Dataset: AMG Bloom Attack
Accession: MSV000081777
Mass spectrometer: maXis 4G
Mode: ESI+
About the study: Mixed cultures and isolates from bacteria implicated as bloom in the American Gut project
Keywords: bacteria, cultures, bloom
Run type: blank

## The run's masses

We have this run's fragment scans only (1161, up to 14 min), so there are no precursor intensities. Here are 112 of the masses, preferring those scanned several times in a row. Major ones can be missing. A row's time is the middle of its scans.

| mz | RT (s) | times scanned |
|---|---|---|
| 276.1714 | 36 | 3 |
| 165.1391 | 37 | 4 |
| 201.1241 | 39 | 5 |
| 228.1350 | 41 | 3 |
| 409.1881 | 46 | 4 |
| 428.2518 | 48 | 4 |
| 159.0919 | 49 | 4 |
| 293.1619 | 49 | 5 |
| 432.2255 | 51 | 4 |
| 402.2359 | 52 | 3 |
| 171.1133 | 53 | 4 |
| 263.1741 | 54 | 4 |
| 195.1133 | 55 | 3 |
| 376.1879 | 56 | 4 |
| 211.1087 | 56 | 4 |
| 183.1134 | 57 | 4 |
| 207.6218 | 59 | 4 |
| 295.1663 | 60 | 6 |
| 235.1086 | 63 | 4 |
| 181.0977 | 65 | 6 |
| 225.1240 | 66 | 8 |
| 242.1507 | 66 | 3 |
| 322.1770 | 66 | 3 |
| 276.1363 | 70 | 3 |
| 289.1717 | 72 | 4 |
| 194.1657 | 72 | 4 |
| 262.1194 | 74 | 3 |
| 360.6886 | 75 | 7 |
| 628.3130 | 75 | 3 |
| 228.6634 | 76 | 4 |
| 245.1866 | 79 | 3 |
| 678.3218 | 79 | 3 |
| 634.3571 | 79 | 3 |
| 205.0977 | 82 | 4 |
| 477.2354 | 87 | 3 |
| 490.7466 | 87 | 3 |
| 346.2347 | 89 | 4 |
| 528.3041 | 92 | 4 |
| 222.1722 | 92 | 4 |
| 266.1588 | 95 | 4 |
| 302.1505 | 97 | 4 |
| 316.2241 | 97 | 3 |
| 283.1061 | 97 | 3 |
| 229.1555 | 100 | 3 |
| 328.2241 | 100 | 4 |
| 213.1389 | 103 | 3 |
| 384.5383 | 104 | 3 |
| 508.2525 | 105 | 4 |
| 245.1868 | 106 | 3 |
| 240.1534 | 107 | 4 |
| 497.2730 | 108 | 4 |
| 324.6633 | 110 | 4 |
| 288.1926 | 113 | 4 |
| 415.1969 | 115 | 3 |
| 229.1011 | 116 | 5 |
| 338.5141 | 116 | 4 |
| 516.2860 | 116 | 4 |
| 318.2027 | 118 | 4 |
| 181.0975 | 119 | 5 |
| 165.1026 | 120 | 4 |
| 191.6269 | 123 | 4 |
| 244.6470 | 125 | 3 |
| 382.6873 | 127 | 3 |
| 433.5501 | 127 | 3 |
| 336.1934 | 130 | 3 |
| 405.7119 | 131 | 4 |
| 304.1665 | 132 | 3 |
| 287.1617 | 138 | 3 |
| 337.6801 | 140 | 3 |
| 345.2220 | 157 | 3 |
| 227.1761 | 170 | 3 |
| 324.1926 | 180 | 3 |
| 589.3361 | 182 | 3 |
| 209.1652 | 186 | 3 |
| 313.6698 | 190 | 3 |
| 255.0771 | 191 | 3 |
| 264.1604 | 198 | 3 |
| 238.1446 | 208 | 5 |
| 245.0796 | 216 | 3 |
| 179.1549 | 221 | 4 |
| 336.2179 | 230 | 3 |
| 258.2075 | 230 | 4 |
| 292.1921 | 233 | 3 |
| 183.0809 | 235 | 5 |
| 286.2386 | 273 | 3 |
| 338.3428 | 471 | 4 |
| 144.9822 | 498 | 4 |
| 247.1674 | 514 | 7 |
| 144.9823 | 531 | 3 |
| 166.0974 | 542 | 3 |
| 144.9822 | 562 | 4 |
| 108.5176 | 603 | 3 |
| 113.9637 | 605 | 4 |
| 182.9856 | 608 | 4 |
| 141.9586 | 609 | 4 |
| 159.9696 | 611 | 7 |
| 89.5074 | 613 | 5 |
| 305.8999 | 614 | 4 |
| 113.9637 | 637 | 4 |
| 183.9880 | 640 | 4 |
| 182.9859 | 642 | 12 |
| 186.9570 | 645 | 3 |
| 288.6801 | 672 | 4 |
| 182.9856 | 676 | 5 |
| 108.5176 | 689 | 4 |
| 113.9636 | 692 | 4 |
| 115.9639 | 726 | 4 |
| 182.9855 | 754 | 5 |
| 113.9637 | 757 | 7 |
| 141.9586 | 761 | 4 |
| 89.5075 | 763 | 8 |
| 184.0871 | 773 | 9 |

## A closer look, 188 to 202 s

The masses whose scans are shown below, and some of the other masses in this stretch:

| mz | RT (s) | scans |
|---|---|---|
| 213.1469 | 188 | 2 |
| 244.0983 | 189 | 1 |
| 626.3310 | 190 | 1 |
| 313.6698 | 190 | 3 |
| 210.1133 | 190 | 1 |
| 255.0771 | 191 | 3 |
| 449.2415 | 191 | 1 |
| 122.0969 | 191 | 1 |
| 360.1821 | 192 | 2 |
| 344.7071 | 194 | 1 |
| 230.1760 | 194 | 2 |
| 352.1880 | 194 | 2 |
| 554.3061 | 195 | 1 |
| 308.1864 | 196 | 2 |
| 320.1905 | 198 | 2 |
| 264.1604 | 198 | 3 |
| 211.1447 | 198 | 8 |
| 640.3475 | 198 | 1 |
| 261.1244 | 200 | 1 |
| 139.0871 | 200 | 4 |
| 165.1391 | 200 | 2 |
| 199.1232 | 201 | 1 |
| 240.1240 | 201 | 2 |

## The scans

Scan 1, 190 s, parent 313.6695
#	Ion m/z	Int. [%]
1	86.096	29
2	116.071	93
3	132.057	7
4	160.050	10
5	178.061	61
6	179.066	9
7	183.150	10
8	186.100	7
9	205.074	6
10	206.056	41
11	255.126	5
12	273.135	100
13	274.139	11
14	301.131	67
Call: By mass alone: 86.096 C5H12N+. Possible markers: 86.096 (leucine or isoleucine immonium).

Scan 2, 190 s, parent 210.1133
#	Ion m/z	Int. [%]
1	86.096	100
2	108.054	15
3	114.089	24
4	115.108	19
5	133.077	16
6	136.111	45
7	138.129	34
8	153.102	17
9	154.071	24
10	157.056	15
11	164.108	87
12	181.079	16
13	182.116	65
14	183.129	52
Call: Ion formula C11H16NO3+; adduct and structure open.

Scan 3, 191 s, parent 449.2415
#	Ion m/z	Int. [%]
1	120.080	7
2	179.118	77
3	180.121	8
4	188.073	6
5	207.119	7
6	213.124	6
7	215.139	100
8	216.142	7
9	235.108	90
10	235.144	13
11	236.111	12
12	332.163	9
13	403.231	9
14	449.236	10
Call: Ion C22H33N4O6+, likely [M+H]+ of C22H32N4O6; structure open. Confidence 0.78.
Fragment ions: 120.080 C8H10N+ | 179.118 C10H15N2O+ | 213.124 C10H17N2O3+ | 215.139 C10H19N2O3+ | 235.108 C12H15N2O3+ | 235.144 C13H19N2O2+ | 449.236 precursor

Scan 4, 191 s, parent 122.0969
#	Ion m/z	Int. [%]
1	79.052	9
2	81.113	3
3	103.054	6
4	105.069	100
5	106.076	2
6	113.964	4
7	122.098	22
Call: Ion formula C8H12N+; adduct and structure open. This scan alone may not settle the call. Confidence 0.98.
Fragment ions: 105.069 C8H9+ (loss of NH3) | 122.098 precursor

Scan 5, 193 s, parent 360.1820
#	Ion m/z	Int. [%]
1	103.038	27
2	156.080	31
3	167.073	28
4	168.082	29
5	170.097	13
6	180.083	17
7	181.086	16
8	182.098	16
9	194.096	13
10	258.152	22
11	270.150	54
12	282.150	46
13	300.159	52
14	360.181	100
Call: Best ion formula, uncertain: C20H26NO5+. This scan alone may not settle the call.

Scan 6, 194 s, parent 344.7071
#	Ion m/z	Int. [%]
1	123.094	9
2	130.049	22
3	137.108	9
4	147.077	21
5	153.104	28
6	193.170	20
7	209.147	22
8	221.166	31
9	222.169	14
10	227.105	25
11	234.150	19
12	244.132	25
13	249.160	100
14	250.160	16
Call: By mass alone: 130.049 C5H8NO3+.

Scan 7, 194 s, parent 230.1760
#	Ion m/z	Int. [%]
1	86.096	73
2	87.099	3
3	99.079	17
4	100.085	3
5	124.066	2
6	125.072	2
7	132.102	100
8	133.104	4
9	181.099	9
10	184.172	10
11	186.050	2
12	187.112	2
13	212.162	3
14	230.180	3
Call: Ion C12H24NO3+, likely [M+H]+ of C12H23NO3; structure open. Confidence 0.92. Likely class: Carboxylic acids and derivatives. This scan alone may not settle the call.
Fragment ions: 86.096 C5H12N+ (loss of C7H12O3) | 132.102 C6H14NO2+ (loss of C6H10O)

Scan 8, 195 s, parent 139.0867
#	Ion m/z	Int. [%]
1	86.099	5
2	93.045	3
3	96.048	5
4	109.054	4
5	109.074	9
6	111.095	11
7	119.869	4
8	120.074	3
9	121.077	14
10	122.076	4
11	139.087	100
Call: Best ion formula, uncertain: C7H11N2O+.

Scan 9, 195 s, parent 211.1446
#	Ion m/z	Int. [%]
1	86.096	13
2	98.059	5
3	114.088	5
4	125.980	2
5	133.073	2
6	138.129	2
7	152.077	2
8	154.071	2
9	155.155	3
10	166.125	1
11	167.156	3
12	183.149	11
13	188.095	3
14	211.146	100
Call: [M+H]+ of C11H18N2O2; a weak lead is Cyclo(proline-leucine), CC(C)CC1NC(=O)C2CCCN2C1=O or something close to it. Confidence 0.58. Likely class: Carboxylic acids and derivatives.
Fragment ions: 86.096 C5H12N+ (loss of C6H7NO2) | 98.059 C5H8NO+ (loss of C6H11NO) | 155.155 C9H19N2+ (loss of C2O2) | 183.149 C10H19N2O+ (loss of CO) | 211.146 precursor

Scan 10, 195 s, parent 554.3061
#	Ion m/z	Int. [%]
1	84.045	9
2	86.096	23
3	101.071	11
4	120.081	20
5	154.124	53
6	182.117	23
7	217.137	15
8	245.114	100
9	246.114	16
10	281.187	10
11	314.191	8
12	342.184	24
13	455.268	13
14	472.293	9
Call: By mass alone: 120.081 C8H10N+, 101.071 C4H9N2O+, 86.096 C5H12N+, 84.045 C4H6NO+. Possible markers: 120.081 (phenylalanine immonium), 86.096 (leucine or isoleucine immonium).

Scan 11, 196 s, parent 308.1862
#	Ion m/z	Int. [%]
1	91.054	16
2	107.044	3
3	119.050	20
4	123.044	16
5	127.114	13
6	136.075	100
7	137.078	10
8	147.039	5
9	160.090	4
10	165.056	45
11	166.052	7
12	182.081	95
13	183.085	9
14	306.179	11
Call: Likely Tyr-C8:0, CCCCCCCC(=O)NC(Cc1ccc(O)cc1)C(=O)O or a close isomer (C17H25NO4, [M+H]+). Confidence 0.70. Likely class: Carboxylic acids and derivatives. This scan alone may not settle the call.
Chance of each structure for C17H25NO4 [M+H]+: Tyr-C8:0, CCCCCCCC(=O)NC(Cc1ccc(O)cc1)C(=O)O, p=0.28 | other, p=0.72
Fragment ions: 91.054 C7H7+ | 119.050 C8H7O+ (loss of C9H19NO3) | 123.044 C7H7O2+ (loss of C10H19NO2) | 136.075 C8H10NO+ (loss of C9H16O3) | 182.081 C9H12NO3+ (loss of C8H14O)

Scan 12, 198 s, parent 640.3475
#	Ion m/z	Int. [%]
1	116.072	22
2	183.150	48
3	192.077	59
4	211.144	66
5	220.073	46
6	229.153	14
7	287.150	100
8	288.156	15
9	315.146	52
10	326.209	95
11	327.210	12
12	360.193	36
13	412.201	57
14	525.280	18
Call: Ion C32H46N7O7+, likely [M+H]+ of C32H45N7O7; structure open. Confidence 0.80. Likely class: Carboxylic acids and derivatives.
Fragment ions: 116.072 C5H10NO2+ | 183.150 C10H19N2O+ | 192.077 C9H10N3O2+ | 211.144 C11H19N2O2+ | 220.073 C10H10N3O3+ | 315.146 C16H19N4O3+ | 525.280 C27H37N6O5+ (loss of C5H9NO2)

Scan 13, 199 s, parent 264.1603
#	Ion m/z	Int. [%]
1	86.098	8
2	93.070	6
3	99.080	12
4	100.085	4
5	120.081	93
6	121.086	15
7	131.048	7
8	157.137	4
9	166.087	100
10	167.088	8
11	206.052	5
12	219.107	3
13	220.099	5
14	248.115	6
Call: [M+H]+ of C15H21NO3; a weak lead is Phe-C6:0, CCCCCC(=O)NC(Cc1ccccc1)C(=O)O or something close to it. This scan alone may not settle the call. Confidence 0.54.
Chance of each structure for C15H21NO3 [M+H]+: Phe-C6:0, CCCCCC(=O)NC(Cc1ccccc1)C(=O)O, p=0.28 | 2-(4-methylpentanoylamino)-3-phenylpropanoic acid, CC(C)CCC(=O)NC(Cc1ccccc1)C(=O)O, p=0.15 | other, p=0.57
Fragment ions: 93.070 C7H9+ (loss of C8H13NO3) | 99.080 C6H11O+ (loss of C9H11NO2) | 120.081 C8H10N+ (loss of C7H12O3) | 166.087 C9H12NO2+ (loss of C6H10O)

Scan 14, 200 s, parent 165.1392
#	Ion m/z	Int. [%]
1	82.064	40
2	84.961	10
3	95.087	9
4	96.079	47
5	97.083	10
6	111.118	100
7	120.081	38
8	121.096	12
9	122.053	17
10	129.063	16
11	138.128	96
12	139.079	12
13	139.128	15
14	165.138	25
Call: Ion C10H17N2+, likely [M+H]+ of C10H16N2; structure open. This scan alone may not settle the call. Confidence 0.78.
Chance of each structure for C10H16N2 [M+H]+: C1=C(C2=NCCCC2)CCCN1, p=0.07 | 2,5-diisocyano-2,4-dimethylhexane, [C-]#[N+]C(C)C(C)CC(C)(C)[N+]#[C-], p=0.03 | other, p=0.90
Fragment ions: 111.118 C8H15+ (loss of C2H2N2) | 120.081 C8H10N+ (loss of C2H7N) | 138.128 C9H16N+ (loss of HCN) | 165.138 precursor

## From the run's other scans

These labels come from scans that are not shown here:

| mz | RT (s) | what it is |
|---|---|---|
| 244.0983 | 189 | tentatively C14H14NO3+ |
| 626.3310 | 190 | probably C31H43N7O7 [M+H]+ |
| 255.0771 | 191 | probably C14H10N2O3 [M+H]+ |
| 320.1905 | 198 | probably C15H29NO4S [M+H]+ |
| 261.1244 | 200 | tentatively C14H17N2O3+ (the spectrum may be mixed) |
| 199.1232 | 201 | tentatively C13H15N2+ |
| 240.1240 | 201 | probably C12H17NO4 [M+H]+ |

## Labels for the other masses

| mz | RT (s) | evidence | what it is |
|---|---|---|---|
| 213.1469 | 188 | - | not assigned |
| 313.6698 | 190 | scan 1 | not assigned |
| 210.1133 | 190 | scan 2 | probably C11H16NO3+ |
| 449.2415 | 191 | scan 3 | probably C22H32N4O6 [M+H]+ |
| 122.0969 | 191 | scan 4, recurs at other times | probably C8H12N+ (perhaps background, or a peak's tail) |
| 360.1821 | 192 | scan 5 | tentatively C20H26NO5+ |
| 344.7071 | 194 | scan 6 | not assigned |
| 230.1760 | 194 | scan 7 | probably C12H23NO3 [M+H]+ |
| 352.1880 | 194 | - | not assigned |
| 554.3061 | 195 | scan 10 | not assigned |
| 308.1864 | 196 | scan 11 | likely Tyr-C8:0 or an isomer, C17H25NO4 [M+H]+ |
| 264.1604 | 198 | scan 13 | tentatively Phe-C6:0 or an isomer, C15H21NO3 [M+H]+ |
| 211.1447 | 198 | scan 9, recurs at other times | tentatively Cyclo(proline-leucine) or an isomer, C11H18N2O2 [M+H]+ (perhaps background, or a peak's tail) |
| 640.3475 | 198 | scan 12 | probably C32H45N7O7 [M+H]+ |
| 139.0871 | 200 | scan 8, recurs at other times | tentatively C7H11N2O+ (perhaps background, or a peak's tail) |
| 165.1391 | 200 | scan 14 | probably C10H16N2 [M+H]+ |